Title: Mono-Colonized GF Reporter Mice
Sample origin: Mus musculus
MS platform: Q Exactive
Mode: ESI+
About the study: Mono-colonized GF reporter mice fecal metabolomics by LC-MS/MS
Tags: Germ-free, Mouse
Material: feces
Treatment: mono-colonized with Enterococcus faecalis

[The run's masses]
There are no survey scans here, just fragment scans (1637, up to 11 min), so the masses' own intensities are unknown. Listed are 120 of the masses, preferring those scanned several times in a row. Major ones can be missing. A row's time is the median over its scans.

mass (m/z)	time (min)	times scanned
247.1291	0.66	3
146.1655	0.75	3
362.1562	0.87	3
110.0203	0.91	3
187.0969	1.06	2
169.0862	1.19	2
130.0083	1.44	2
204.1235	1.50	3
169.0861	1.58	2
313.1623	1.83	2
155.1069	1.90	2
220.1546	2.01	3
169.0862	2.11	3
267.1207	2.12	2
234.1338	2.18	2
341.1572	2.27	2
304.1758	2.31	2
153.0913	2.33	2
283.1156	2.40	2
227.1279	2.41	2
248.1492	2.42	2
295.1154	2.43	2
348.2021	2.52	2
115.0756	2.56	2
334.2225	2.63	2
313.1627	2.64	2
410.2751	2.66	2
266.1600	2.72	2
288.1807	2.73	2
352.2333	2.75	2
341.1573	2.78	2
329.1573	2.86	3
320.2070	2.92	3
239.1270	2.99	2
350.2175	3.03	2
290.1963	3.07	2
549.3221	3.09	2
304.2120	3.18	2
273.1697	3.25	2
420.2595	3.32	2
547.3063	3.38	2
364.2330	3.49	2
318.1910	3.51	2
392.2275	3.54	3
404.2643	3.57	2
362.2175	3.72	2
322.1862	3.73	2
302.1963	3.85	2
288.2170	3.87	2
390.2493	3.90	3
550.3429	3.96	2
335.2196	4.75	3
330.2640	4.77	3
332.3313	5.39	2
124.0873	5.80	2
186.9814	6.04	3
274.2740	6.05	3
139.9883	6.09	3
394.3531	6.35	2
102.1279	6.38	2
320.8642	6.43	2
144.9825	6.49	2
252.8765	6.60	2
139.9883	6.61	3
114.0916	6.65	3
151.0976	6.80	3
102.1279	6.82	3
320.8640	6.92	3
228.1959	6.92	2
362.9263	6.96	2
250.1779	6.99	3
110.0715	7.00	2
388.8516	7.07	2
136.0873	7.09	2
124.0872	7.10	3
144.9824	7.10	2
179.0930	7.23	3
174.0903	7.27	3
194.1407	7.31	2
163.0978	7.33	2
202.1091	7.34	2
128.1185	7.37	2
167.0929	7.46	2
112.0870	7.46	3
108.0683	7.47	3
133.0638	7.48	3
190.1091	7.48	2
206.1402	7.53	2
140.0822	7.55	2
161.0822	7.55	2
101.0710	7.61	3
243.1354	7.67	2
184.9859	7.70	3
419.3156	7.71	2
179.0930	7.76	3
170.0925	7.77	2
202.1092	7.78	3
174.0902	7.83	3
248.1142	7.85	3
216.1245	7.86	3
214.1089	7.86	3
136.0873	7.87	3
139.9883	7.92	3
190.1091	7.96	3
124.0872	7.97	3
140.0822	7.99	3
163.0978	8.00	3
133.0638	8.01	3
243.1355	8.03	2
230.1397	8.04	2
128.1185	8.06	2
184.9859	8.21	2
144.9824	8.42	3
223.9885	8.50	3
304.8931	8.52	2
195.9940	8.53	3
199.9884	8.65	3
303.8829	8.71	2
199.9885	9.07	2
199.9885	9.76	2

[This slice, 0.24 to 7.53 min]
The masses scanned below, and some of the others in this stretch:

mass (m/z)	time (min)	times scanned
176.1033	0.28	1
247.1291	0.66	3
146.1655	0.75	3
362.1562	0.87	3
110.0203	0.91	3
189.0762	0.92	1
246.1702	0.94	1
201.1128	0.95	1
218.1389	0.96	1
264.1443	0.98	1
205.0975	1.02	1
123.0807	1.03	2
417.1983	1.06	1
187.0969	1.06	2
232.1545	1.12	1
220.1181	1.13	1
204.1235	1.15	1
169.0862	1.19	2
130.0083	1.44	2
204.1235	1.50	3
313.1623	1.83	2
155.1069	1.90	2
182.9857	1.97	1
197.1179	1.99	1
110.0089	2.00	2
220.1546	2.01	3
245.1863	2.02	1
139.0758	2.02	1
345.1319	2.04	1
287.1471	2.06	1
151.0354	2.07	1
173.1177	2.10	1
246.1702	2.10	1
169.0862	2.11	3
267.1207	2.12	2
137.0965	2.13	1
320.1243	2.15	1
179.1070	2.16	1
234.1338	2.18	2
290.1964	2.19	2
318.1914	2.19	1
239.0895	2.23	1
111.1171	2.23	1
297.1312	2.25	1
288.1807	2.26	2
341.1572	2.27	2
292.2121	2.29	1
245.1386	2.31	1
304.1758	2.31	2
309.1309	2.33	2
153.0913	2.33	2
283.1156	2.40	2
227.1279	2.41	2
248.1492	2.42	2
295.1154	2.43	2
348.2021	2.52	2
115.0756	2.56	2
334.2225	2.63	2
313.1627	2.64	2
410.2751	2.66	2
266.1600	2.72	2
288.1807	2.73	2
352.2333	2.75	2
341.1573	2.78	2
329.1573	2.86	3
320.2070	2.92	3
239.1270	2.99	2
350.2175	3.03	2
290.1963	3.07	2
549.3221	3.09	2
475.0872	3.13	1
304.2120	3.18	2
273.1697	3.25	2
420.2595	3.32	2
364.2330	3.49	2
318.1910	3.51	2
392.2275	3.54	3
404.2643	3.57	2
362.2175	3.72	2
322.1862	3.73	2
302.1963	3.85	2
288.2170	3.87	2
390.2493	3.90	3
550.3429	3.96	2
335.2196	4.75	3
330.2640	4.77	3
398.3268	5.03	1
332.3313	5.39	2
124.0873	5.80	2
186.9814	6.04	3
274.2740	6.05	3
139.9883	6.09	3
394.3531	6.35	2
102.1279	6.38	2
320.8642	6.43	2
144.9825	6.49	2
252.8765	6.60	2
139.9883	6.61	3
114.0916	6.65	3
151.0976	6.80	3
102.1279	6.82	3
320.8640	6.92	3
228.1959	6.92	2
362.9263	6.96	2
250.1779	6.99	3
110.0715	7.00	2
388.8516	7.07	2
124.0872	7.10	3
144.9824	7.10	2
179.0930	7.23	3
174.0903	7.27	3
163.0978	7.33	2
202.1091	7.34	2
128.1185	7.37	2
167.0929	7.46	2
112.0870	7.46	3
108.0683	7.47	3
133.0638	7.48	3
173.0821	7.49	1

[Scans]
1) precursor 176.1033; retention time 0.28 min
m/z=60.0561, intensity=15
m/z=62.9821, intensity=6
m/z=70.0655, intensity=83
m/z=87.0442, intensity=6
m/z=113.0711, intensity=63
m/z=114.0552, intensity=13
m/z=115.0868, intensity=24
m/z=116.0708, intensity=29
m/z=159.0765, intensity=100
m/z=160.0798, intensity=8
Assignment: Neutral formula C6H13N3O3 ([M+H]+); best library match Citrulline, SMILES NC(=O)NCCCC(N)C(=O)O.
Assigned peaks: 159.0765 C6H11N2O3+ (loss of NH3) | 116.0708 C5H10NO2+ (*CCCC(N)C(=O)O) | 115.0868 C5H11N2O+ (loss of CH3NO2) | 114.0552 C5H8NO2+ (loss of CH6N2O) | 113.0711 C5H9N2O+ (loss of CH5NO2) | 70.0655 C4H8N+ (loss of C2H6N2O3)

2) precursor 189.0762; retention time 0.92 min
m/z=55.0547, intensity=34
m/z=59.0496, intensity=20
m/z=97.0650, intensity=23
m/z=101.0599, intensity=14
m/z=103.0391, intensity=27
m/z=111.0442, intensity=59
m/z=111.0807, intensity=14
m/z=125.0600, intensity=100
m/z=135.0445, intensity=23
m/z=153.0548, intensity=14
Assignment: Ion formula C8H13O5+; adduct and structure open. (p = 0.96).
Assigned peaks: 153.0548 C8H9O3+ (loss of 2 H2O) | 135.0445 C8H7O2+ (loss of 3 H2O) | 125.0600 C7H9O2+ (loss of CH2O2 + H2O) | 111.0807 C7H11O+ (loss of CH2O4) | 111.0442 C6H7O2+ (loss of C2H6O3) | 103.0391 C4H7O3+ (loss of C4H6O2) | 101.0599 C5H9O2+ (loss of C3H4O3) | 97.0650 C6H9O+ (loss of C2H4O4) | 59.0496 C3H7O+ (loss of C5H6O4) | 55.0547 C4H7+ (loss of C4H6O5)

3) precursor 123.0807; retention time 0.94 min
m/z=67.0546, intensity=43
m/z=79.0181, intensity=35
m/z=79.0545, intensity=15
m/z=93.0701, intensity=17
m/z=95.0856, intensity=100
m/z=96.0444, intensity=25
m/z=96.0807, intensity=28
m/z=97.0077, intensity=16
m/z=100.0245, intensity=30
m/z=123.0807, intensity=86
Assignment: Ion formula C8H11O+; adduct and structure open. (p = 1.00).
Assigned peaks: 95.0856 C7H11+ (loss of CO) | 93.0701 C7H9+ (loss of CH2O) | 79.0545 C6H7+ (loss of C2H4O) | 79.0181 C5H3O+ (loss of C3H8) | 67.0546 C5H7+ (loss of C3H4O)

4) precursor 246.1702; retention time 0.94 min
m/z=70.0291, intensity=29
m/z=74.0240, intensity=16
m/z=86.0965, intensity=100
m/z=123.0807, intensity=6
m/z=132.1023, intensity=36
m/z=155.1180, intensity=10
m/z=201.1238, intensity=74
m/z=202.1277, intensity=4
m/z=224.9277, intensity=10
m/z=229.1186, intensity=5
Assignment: Ion formula C12H24NO4+; adduct and structure open. (p = 0.99).
Assigned peaks: 132.1023 C6H14NO2+ (loss of C6H10O2) | 86.0965 C5H12N+ (loss of C7H12O4) | 74.0240 C2H4NO2+ (loss of C10H20O2) | 70.0291 C3H4NO+ (loss of C9H20O3)

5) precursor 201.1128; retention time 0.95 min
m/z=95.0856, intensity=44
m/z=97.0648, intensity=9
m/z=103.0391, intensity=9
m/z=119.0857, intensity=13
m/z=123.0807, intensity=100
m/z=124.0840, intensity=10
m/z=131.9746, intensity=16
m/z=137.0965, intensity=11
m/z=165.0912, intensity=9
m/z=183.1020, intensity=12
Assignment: Tentative composition C10H17O4+. (p = 0.88).
Assigned peaks: 183.1020 C10H15O3+ (loss of H2O) | 165.0912 C10H13O2+ (loss of 2 H2O) | 137.0965 C9H13O+ (loss of CH2O2 + H2O) | 119.0857 C9H11+ | 103.0391 C4H7O3+ (loss of C6H10O) | 97.0648 C6H9O+ (loss of C4H8O3) | 95.0856 C7H11+ (loss of C3H6O4)

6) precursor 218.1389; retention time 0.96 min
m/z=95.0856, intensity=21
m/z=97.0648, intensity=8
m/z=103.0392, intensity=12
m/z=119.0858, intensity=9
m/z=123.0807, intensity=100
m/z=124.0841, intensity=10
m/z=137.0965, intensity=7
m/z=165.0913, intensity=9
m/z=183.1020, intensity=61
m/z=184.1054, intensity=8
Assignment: Ion C10H20NO4+, likely [M+NH4]+ of C10H16O4; structure open. (p = 0.99).
Assigned peaks: 183.1020 C10H15O3+ (loss of H2O + NH3) | 165.0913 C10H13O2+ (loss of 2 H2O + NH3) | 137.0965 C9H13O+ | 119.0858 C9H11+ | 103.0392 C4H7O3+ (loss of C6H13NO) | 97.0648 C6H9O+ (loss of C4H11NO3) | 95.0856 C7H11+ (loss of C3H9NO4)

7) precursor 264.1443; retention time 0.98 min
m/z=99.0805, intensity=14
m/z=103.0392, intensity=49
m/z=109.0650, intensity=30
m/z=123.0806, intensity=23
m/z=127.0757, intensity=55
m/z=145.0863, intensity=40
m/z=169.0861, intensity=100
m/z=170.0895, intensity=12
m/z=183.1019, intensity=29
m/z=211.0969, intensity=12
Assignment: Ion C11H22NO6+, likely [M+NH4]+ of C11H18O6; structure open. (p = 0.96).
Assigned peaks: 211.0969 C11H15O4+ (loss of 2 H2O + NH3) | 183.1019 C10H15O3+ | 169.0861 C9H13O3+ | 145.0863 C7H13O3+ (loss of C4H9NO3) | 127.0757 C7H11O2+ (loss of C4H11NO4) | 109.0650 C7H9O+ | 103.0392 C4H7O3+ (loss of C7H15NO3) | 99.0805 C6H11O+ (loss of C5H11NO5)

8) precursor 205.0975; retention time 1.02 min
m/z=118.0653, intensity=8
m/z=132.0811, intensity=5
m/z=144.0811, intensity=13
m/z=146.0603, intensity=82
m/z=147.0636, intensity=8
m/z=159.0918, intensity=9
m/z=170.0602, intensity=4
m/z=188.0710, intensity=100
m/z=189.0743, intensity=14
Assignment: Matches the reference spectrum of Tryptophan. Formula C11H12N2O2, ion [M+H]+, structure NC(Cc1c[nH]c2ccccc12)C(=O)O. The spectrum does not separate it from O=C(O)CNCc1c[nH]c2ccccc12.
Assigned peaks: 188.0710 C11H10NO2+ (loss of NH3) | 170.0602 C11H8NO+ (loss of H2O + NH3) | 159.0918 C10H11N2+ (loss of CH2O2) | 146.0603 C9H8NO+ (loss of C2H5NO) | 144.0811 C10H10N+ (loss of CH3NO2) | 132.0811 C9H10N+ (loss of C2H3NO2) | 118.0653 C8H8N+ (loss of C3H5NO2)

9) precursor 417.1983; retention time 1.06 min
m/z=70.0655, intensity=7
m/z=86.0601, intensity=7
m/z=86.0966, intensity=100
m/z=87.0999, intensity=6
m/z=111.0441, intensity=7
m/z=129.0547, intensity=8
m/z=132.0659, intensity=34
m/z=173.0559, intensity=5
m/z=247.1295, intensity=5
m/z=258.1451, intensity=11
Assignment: Ion C17H29N4O8+, likely [M+H]+ of C17H28N4O8; structure open. (p = 0.97). Likely class: Carboxylic acids and derivatives.
Assigned peaks: 258.1451 C11H20N3O4+ (loss of C6H9NO4) | 247.1295 C10H19N2O5+ (loss of C7H10N2O3) | 173.0559 C6H9N2O4+ | 132.0659 C5H10NO3+ | 129.0547 C6H9O3+ | 111.0441 C6H7O2+ | 86.0966 C5H12N+ | 86.0601 C4H8NO+ | 70.0655 C4H8N+
Structure candidates for C17H28N4O8 [M+H]+, most likely first: 15% CCC(C)C(NC(=O)C(CC(=O)O)NC(=O)CN)C(=O)N1CC(O)CC1C(=O)O (in silico) | 4% CC(C)CC(NC(=O)C(CC(=O)O)NC(=O)CN)C(=O)N1CC(O)CC1C(=O)O (in silico) | 81% none of these

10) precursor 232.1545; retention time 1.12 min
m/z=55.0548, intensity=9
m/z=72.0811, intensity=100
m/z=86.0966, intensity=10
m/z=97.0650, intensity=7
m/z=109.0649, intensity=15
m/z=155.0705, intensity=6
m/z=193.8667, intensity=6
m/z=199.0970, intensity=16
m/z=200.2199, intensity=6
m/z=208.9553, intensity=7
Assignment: Ion formula C11H22NO4+; adduct and structure open. (p = 1.00). Likely class: Carboxylic acids and derivatives.
Assigned peaks: 155.0705 C8H11O3+ | 109.0649 C7H9O+ | 97.0650 C6H9O+ (loss of C5H13NO3) | 86.0966 C5H12N+ (loss of C6H10O4) | 72.0811 C4H10N+ (loss of C7H12O4) | 55.0548 C4H7+ (loss of C7H15NO4)

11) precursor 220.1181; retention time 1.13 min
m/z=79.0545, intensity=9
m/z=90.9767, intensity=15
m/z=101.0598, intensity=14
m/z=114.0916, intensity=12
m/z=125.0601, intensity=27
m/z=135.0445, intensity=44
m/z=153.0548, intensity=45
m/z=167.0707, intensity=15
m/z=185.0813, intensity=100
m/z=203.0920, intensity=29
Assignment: Ion C9H18NO5+, likely [M+NH4]+ of C9H14O5; structure open. (p = 0.99).
Assigned peaks: 203.0920 C9H15O5+ (loss of NH3) | 185.0813 C9H13O4+ (loss of H2O + NH3) | 167.0707 C9H11O3+ (loss of 2 H2O + NH3) | 153.0548 C8H9O3+ | 135.0445 C8H7O2+ | 125.0601 C7H9O2+ | 101.0598 C5H9O2+ (loss of C4H9NO3) | 79.0545 C6H7+

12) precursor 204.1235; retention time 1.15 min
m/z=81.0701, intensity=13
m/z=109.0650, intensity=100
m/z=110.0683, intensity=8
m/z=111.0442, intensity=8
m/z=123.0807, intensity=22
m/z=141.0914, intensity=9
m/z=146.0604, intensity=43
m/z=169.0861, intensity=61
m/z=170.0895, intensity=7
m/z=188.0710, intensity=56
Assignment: Ion C9H18NO4+, likely [M+NH4]+ of C9H14O4; structure open. (p = 0.99).
Assigned peaks: 169.0861 C9H13O3+ (loss of H2O + NH3) | 141.0914 C8H13O2+ (loss of CH5NO2) | 111.0442 C6H7O2+ | 109.0650 C7H9O+ | 81.0701 C6H9+ (loss of C3H9NO4)

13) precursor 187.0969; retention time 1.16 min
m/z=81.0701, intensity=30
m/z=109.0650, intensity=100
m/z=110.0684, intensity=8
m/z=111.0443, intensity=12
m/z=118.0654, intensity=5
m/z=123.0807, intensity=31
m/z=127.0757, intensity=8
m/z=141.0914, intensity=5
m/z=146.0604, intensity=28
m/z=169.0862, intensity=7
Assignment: Ion C9H15O4+, likely [M+H]+ of C9H14O4; structure open. (p = 0.93).
Assigned peaks: 169.0862 C9H13O3+ (loss of H2O) | 141.0914 C8H13O2+ (loss of CH2O2) | 127.0757 C7H11O2+ (loss of C2H4O2) | 111.0443 C6H7O2+ (loss of C3H8O2) | 109.0650 C7H9O+ (loss of C2H6O3) | 81.0701 C6H9+ (loss of C3H6O4)

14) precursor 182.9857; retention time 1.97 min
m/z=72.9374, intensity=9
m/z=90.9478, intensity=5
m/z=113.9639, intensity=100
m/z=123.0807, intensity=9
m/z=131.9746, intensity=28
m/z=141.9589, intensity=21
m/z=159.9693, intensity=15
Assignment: Reads as inorganic or metal-containing ion. (p = 0.80)

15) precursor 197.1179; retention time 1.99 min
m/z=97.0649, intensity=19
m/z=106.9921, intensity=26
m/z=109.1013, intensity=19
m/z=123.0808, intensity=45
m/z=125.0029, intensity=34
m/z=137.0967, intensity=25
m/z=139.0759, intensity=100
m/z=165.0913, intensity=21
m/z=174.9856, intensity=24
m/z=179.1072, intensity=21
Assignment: Tentative composition C11H17O3+. (p = 0.82).
Assigned peaks: 179.1072 C11H15O2+ (loss of H2O) | 165.0913 C10H13O2+ (loss of CH4O) | 139.0759 C8H11O2+ (loss of C3H6O) | 137.0967 C9H13O+ (loss of C2H4O2) | 109.1013 C8H13+ (loss of C3H4O3) | 97.0649 C6H9O+ (loss of C5H8O2)

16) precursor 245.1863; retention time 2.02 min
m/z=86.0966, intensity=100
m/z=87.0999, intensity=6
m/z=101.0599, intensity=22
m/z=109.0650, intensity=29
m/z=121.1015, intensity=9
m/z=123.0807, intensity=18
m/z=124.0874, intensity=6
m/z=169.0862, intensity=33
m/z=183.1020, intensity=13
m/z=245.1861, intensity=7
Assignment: [M+H]+ of C12H24N2O3; a weak lead is Leucylleucine, CC(C)CC(N)C(=O)NC(CC(C)C)C(=O)O or something close to it. (p = 0.66).
Assigned peaks: 245.1861 C12H25N2O3+ (precursor) | 121.1015 C9H13+ | 109.0650 C7H9O+ | 101.0599 C5H9O2+ (loss of C7H16N2O) | 86.0966 C5H12N+ (loss of C7H13NO3)

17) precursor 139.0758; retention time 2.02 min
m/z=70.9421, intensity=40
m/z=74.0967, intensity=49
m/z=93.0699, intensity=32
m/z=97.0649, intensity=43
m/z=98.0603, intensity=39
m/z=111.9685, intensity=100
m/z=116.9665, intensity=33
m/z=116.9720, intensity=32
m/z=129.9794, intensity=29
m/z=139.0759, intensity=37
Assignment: Ion formula C8H11O2+; adduct and structure open. This scan alone may not settle the call.

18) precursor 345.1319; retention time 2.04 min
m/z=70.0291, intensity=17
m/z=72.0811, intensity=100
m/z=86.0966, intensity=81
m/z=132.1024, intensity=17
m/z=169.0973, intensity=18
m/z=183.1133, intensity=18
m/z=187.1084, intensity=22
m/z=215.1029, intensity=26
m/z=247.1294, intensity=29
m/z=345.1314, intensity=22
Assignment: Low-mass fragments fit 132.1024 C6H14NO2+, 86.0966 C5H12N+, 72.0811 C4H10N+, 70.0291 C3H4NO+. Often a marker: 86.0966 (leucine or isoleucine immonium); isomers are possible. No confident formula. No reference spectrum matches.

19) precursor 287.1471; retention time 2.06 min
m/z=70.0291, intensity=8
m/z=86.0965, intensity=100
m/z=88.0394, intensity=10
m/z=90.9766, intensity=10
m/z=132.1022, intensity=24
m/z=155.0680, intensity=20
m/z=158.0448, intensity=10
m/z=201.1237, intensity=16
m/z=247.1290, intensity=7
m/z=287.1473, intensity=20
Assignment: Low-mass fragments fit 132.1022 C6H14NO2+, 88.0394 C3H6NO2+, 86.0965 C5H12N+, 70.0291 C3H4NO+. Often a marker: 86.0965 (leucine or isoleucine immonium); isomers are possible. No confident formula. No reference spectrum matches.

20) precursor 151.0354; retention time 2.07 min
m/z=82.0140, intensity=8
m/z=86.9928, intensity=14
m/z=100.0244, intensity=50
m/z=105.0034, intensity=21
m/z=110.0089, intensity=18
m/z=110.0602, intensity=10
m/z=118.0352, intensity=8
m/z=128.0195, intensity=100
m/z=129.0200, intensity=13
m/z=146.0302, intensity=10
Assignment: Likely magnesium adduct ion: MgC5H7N2O2+. (p = 0.79)

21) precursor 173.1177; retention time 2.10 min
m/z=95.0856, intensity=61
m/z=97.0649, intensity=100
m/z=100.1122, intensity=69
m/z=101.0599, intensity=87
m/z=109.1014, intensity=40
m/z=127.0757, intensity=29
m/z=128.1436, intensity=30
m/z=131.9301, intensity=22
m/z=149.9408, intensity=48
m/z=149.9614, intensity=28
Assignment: Losses from the precursor: C2H6O to 127.0757, CH2O2 + H2O to 109.1014. Low-mass fragments fit 127.0757 C7H11O2+, 109.1014 C8H13+, 100.1122 C6H14N+, 95.0856 C7H11+. No confident formula. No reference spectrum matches.

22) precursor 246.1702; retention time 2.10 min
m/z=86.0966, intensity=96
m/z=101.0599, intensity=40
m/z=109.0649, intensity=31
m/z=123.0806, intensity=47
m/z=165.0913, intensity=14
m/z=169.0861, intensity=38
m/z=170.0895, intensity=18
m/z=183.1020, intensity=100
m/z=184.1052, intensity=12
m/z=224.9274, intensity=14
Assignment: Tentative composition C12H24NO4+. (p = 0.82).
Assigned peaks: 183.1020 C10H15O3+ | 169.0861 C9H13O3+ | 165.0913 C10H13O2+ | 109.0649 C7H9O+ | 101.0599 C5H9O2+ (loss of C7H15NO2)

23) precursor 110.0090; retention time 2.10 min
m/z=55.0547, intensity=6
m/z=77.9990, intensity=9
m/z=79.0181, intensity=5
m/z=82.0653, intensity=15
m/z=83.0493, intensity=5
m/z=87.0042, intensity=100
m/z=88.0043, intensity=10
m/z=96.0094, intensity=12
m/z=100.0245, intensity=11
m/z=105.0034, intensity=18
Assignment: Likely magnesium adduct ion: MgC3H4NO2+. (p = 0.94)

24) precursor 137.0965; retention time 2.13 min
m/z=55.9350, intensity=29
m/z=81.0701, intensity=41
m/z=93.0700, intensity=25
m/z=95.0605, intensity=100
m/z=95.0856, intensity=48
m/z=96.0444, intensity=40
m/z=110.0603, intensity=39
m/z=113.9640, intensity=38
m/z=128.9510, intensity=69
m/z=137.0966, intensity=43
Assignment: Ion formula C9H13O+; adduct and structure open. This scan alone may not settle the call.

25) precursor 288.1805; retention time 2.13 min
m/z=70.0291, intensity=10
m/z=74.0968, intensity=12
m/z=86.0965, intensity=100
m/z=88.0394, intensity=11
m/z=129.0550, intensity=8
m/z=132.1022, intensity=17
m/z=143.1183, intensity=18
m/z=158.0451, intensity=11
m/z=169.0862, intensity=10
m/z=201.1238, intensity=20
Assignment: Ion C14H26NO5+, likely [M+H]+ of C14H25NO5; structure open. (p = 0.78). Likely class: Carboxylic acids and derivatives. This scan alone may not settle the call.
Assigned peaks: 169.0862 C9H13O3+ (loss of C5H13NO2) | 158.0451 C6H8NO4+ (loss of C8H18O) | 132.1022 C6H14NO2+ (loss of C8H12O3) | 129.0550 C6H9O3+ (loss of C8H17NO2) | 88.0394 C3H6NO2+ | 86.0965 C5H12N+ | 74.0968 C4H12N+ | 70.0291 C3H4NO+

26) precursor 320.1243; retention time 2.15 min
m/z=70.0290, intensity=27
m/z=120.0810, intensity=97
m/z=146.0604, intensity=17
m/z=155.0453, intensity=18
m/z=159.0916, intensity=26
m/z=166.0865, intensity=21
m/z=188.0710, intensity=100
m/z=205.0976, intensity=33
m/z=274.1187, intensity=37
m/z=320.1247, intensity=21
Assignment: [M+H]+ of C15H17N3O5; a weak lead is aspartyltryptophan, NC(CC(=O)O)C(=O)NC(Cc1c[nH]c2ccccc12)C(=O)O or something close to it. (p = 0.51).
Assigned peaks: 320.1247 C15H18N3O5+ (precursor) | 274.1187 C14H16N3O3+ (loss of CH2O2) | 205.0976 C11H13N2O2+ (loss of C4H5NO3) | 188.0710 C11H10NO2+ (loss of C4H8N2O3) | 166.0865 C9H12NO2+ (loss of C6H6N2O3) | 159.0916 C10H11N2+ (loss of C5H7NO5) | 155.0453 C6H7N2O3+ (loss of C9H11NO2) | 146.0604 C9H8NO+ (loss of C6H10N2O4) | 120.0810 C8H10N+ | 70.0290 C3H4NO+
Structure candidates for C15H17N3O5 [M+H]+, most likely first: 34% aspartyltryptophan, NC(CC(=O)O)C(=O)NC(Cc1c[nH]c2ccccc12)C(=O)O | 3% NC(CC(=O)NC(Cc1c[nH]c2ccccc12)C(=O)O)C(=O)O | 63% none of these

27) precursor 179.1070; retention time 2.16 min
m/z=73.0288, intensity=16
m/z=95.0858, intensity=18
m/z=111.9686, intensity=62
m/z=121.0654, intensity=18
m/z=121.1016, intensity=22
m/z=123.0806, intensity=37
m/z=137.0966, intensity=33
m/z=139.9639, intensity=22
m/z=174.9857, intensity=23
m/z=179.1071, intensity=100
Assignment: Ion formula C11H15O2+; adduct and structure open. (p = 1.00).
Assigned peaks: 179.1071 C11H15O2+ (precursor) | 137.0966 C9H13O+ (loss of C2H2O) | 121.1016 C9H13+ (loss of C2H2O2) | 121.0654 C8H9O+ (loss of C3H6O) | 95.0858 C7H11+ (loss of C4H4O2) | 73.0288 C3H5O2+ (loss of C8H10)

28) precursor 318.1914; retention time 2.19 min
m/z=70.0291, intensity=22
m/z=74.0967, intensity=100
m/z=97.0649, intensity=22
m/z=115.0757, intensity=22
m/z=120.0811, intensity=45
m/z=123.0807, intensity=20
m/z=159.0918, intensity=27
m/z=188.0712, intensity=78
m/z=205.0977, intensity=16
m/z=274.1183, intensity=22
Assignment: Ion formula C15H28NO6+; adduct and structure open. This scan alone may not settle the call. (p = 0.91).
Assigned peaks: 115.0757 C6H11O2+ | 97.0649 C6H9O+

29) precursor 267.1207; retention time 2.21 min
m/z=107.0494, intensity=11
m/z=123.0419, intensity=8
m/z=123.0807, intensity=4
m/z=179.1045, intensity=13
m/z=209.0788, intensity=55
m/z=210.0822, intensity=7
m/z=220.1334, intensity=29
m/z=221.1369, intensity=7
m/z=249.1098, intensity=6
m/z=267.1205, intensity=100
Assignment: Tentative composition C12H20NaO5+. (p = 0.88).
Assigned peaks: 267.1205 C12H20NaO5+ (precursor) | 249.1098 C12H18NaO4+ (loss of H2O) | 209.0788 C9H14NaO4+ (loss of C3H6O) | 179.1045 C9H16NaO2+ (loss of C3H4O3) | 123.0419 C5H8NaO2+ (loss of C7H12O3) | 107.0494 C7H7O+

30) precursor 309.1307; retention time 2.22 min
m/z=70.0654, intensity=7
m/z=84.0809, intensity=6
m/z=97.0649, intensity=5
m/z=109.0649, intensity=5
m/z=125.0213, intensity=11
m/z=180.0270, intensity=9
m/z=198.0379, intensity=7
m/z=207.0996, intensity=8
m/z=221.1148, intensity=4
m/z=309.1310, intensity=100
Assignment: Low-mass fragments fit 84.0809 C5H10N+, 70.0654 C4H8N+. Often a marker: 84.0809 (lysine or pipecolate immonium), 70.0654 (proline immonium); isomers are possible. No confident formula. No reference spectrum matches.

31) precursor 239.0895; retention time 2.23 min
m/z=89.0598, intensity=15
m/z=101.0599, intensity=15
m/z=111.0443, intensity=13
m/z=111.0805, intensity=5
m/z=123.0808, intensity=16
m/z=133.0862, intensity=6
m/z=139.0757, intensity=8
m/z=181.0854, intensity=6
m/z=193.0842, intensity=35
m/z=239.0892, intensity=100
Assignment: Tentative composition C10H16NaO5+. This scan alone may not settle the call. (p = 0.73).
Assigned peaks: 239.0892 C10H16NaO5+ (precursor) | 193.0842 C9H14NaO3+ (loss of CH2O2) | 181.0854 C10H13O3+ | 139.0757 C8H11O2+ (loss of C2H5NaO3) | 133.0862 C6H13O3+ (loss of C4H3NaO2) | 111.0805 C7H11O+ (loss of C3H5NaO4) | 111.0443 C6H7O2+ (loss of C4H9NaO3) | 101.0599 C5H9O2+ (loss of C5H7NaO3) | 89.0598 C4H9O2+ (loss of C6H7NaO3)

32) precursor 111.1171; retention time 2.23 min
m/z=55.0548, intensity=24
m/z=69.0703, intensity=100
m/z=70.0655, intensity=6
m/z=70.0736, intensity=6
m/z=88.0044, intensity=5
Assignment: Ion C8H15+, likely [M+H-H2O]+ of C8H16O; structure open. This scan alone may not settle the call. (p = 0.85).
Assigned peaks: 69.0703 C5H9+ (loss of C3H6) | 55.0548 C4H7+ (loss of C4H8)
Structure candidates for C8H16O [M+H-H2O]+, most likely first: 22% 1-Octen-3-ol, C=CC(O)CCCCC | 78% none of these

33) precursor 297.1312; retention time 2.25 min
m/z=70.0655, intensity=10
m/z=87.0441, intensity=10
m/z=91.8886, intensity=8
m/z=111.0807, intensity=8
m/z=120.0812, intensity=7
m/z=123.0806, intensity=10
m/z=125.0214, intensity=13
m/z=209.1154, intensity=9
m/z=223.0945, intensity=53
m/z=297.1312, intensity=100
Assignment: Low-mass fragments fit 120.0812 C8H10N+, 111.0807 C7H11O+, 87.0441 C4H7O2+, 70.0655 C4H8N+. Often a marker: 70.0655 (proline immonium); isomers are possible. No confident formula. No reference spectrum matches.

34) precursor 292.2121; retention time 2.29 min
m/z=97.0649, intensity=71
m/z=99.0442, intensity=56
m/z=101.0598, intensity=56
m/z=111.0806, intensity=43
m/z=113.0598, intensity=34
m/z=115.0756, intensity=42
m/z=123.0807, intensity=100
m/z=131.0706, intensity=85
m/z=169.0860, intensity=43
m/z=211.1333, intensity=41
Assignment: Candidate ion formulas, none certain: C14H30NO5+ 0.62. If C14H30NO5+: fragment formulas: 211.1333 C12H19O3+, 131.0706 C6H11O3+, 115.0756 C6H11O2+, 113.0598 C6H9O2+, 111.0806 C7H11O+, 101.0598 C5H9O2+, 99.0442 C5H7O2+, 97.0649 C6H9O+. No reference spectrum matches.

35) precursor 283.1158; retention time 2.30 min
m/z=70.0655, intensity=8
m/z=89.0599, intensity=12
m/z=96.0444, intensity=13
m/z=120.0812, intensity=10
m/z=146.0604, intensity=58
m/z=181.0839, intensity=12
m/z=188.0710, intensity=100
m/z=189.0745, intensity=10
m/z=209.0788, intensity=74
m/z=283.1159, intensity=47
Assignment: Ion C12H20NaO6+, likely [M+Na]+ of C12H20O6; structure open. Much of the strong signal is not assigned to this ion.

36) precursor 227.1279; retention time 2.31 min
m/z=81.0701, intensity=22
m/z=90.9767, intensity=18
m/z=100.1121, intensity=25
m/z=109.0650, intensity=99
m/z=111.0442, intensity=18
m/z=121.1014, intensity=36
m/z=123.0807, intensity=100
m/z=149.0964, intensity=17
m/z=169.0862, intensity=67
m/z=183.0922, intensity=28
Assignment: Losses from the precursor: C6H10O4 to 81.0701. Low-mass fragments fit 121.1014 C9H13+, 81.0701 C6H9+. No confident formula. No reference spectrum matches.

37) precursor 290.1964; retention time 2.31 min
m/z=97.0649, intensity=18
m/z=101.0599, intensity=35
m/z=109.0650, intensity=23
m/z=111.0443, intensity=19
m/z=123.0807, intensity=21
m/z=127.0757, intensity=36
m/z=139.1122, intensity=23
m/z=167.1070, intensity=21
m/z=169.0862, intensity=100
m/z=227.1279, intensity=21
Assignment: Tentative composition C14H28NO5+. (p = 0.55).
Assigned peaks: 227.1279 C12H19O4+ | 139.1122 C9H15O+ (loss of C5H13NO4) | 127.0757 C7H11O2+ (loss of C7H17NO3) | 111.0443 C6H7O2+ | 109.0650 C7H9O+ | 101.0599 C5H9O2+ (loss of C9H19NO3) | 97.0649 C6H9O+ (loss of C8H19NO4)

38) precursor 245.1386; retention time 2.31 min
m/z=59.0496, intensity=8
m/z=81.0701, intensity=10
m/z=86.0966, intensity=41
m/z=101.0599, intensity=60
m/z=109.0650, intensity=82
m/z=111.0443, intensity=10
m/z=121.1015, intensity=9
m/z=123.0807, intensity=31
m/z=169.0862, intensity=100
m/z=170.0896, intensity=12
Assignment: Low-mass fragments fit 121.1015 C9H13+, 109.0650 C7H9O+, 86.0966 C5H12N+, 81.0701 C6H9+, 59.0496 C3H7O+. Often a marker: 86.0966 (leucine or isoleucine immonium); isomers are possible. No confident formula. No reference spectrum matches.

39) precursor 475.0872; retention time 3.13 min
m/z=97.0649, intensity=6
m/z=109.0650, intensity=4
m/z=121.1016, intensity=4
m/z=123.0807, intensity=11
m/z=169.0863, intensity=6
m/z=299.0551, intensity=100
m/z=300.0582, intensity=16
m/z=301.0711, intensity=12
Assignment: Ion formula C22H19O12+; adduct and structure open. (p = 0.99).
Assigned peaks: 301.0711 C16H13O6+ (loss of C6H6O6) | 299.0551 C16H11O6+ (loss of C6H8O6) | 109.0650 C7H9O+ | 97.0649 C6H9O+

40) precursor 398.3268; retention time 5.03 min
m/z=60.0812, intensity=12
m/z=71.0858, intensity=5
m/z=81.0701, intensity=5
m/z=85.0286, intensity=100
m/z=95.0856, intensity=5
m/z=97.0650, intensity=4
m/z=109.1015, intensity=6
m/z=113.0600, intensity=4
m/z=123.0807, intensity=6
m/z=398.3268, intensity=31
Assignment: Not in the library, but it fragments like CAR 18:2 offset by -26.0157 = -C2H2. Formula C23H43NO4, [M+H]+. Treat the relationship as a lead only.
Assigned peaks: 398.3268 C23H44NO4+ (precursor) | 109.1015 C8H13+ | 95.0856 C7H11+ | 85.0286 C4H5O2+ | 81.0701 C6H9+ | 71.0858 C5H11+ | 60.0812 C3H10N+

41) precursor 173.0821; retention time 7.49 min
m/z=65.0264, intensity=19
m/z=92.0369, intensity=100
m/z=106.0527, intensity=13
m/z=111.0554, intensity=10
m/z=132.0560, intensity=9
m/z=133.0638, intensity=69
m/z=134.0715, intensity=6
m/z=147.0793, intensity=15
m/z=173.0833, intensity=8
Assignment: Ion formula C9H9N4+; adduct and structure open. May be an in-source fragment. (p = 0.92).
Assigned peaks: 173.0833 C9H9N4+ (precursor) | 147.0793 C8H9N3+• | 134.0715 C7H8N3+ (loss of C2HN) | 133.0638 C7H7N3+• | 132.0560 C7H6N3+ (loss of C2H3N) | 106.0527 C6H6N2+• | 92.0369 C5H4N2+• | 65.0264 C4H3N+•

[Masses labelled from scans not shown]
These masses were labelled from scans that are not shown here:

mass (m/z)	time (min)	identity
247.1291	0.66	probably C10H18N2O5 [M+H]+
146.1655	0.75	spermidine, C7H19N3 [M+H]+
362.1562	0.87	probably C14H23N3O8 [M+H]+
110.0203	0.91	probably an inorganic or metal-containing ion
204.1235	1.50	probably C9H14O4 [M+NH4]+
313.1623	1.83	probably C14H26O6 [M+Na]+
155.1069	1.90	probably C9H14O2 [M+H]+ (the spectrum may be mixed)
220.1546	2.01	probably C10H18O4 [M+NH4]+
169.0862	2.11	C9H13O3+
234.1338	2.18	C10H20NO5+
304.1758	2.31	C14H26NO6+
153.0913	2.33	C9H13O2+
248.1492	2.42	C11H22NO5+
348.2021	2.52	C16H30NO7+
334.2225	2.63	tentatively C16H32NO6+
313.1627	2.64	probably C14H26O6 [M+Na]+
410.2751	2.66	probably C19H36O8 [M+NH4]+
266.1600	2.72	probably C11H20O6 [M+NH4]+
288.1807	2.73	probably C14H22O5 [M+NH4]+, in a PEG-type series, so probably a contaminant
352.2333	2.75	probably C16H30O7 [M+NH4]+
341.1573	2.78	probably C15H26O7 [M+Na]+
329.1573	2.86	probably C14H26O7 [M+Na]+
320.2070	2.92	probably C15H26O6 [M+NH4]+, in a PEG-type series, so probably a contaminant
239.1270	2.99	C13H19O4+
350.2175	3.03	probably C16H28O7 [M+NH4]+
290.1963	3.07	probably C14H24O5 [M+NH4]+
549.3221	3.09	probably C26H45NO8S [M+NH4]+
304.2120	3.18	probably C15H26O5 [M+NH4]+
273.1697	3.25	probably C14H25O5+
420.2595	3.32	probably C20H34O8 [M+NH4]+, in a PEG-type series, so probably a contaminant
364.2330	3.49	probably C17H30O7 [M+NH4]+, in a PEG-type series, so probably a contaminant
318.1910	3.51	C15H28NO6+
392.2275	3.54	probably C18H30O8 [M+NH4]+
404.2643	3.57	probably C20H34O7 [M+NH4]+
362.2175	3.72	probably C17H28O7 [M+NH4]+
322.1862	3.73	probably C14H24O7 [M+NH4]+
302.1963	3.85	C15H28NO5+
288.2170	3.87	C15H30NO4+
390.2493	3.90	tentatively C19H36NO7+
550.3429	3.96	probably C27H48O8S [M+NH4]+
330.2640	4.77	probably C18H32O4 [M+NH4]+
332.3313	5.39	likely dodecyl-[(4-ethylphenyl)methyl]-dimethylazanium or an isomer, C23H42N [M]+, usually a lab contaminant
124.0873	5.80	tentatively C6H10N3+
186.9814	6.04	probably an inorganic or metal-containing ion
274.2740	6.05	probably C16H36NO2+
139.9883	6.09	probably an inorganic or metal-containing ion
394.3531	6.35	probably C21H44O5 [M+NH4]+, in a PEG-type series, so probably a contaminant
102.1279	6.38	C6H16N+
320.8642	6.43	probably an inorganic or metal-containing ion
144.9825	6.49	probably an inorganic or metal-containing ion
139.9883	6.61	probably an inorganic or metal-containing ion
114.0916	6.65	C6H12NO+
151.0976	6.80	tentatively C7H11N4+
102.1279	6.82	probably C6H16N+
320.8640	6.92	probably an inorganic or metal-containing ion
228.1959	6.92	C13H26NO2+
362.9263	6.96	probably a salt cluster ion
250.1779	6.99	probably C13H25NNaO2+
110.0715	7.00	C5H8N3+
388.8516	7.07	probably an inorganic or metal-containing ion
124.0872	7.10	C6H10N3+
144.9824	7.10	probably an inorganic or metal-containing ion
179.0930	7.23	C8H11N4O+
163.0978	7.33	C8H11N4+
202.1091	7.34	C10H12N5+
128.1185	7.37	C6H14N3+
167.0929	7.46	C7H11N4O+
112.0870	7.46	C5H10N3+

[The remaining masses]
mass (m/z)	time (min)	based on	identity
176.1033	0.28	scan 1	putatively Citrulline, C6H13N3O3 [M+H]+
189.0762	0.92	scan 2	C8H13O5+
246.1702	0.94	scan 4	C12H24NO4+
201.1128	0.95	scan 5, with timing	probably [M+H]+ of the molecule that gives 218.1389 (C10H16O4)
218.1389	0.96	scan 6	probably C10H16O4 [M+NH4]+
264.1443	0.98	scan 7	probably C11H18O6 [M+NH4]+
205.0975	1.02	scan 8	putatively Tryptophan or an isomer, C11H12N2O2 [M+H]+
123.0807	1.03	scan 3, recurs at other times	C8H11O+ (perhaps background, or a peak's tail)
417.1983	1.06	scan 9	probably C17H28N4O8 [M+H]+
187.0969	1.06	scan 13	probably C9H14O4 [M+H]+
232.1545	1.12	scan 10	C11H22NO4+
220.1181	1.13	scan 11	probably C9H14O5 [M+NH4]+
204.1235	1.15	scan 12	probably C9H14O4 [M+NH4]+
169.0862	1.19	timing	probably [M+H-H2O]+ of the molecule that gives 204.1235 (C9H14O4)
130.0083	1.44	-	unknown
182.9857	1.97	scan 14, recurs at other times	probably an inorganic or metal-containing ion (perhaps background, or a peak's tail)
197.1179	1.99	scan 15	tentatively C11H17O3+
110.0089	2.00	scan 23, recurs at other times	probably a magnesium adduct ion (perhaps background, or a peak's tail)
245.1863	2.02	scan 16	tentatively Leucylleucine or an isomer, C12H24N2O3 [M+H]+
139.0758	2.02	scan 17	probably C8H11O2+
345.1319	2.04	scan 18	unknown
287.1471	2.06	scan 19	unknown
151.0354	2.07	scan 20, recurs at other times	probably a magnesium adduct ion (perhaps background, or a peak's tail)
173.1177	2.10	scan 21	unknown
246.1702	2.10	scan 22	tentatively C12H24NO4+
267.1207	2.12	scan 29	tentatively C12H20NaO5+
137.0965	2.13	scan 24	probably C9H13O+
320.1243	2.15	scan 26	tentatively aspartyltryptophan or an isomer, C15H17N3O5 [M+H]+
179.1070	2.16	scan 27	C11H15O2+
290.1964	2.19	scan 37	tentatively C14H28NO5+
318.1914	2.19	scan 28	probably C15H28NO6+
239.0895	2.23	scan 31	tentatively C10H16NaO5+
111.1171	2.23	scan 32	probably C8H16O [M+H-H2O]+
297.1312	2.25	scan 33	unknown
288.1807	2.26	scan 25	probably C14H25NO5 [M+H]+
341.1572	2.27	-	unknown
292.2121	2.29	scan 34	unknown
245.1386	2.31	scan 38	unknown
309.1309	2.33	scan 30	unknown
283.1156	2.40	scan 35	probably C12H20O6 [M+Na]+ (the spectrum may be mixed)
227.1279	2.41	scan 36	unknown
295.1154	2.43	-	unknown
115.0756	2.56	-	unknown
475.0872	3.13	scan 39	C22H19O12+
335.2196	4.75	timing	probably [M+Na]+ of the molecule that gives 330.2640 (C18H32O4)
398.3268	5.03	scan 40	probably C23H43NO4 [M+H]+
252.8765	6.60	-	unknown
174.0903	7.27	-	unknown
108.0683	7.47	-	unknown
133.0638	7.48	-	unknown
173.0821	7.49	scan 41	probably C9H9N4+

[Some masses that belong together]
- At 0.96 min, 2 masses probably come from one molecule, C10H16O4: 218.1389 [M+NH4]+ and 201.1128 [M+H]+.
- At 1.15 min, 2 masses probably come from one molecule, C9H14O4: 204.1235 [M+NH4]+ and 169.0862 [M+H-H2O]+.
- At 4.77 min, 2 masses probably come from one molecule, C18H32O4: 330.2640 [M+NH4]+ and 335.2196 [M+Na]+.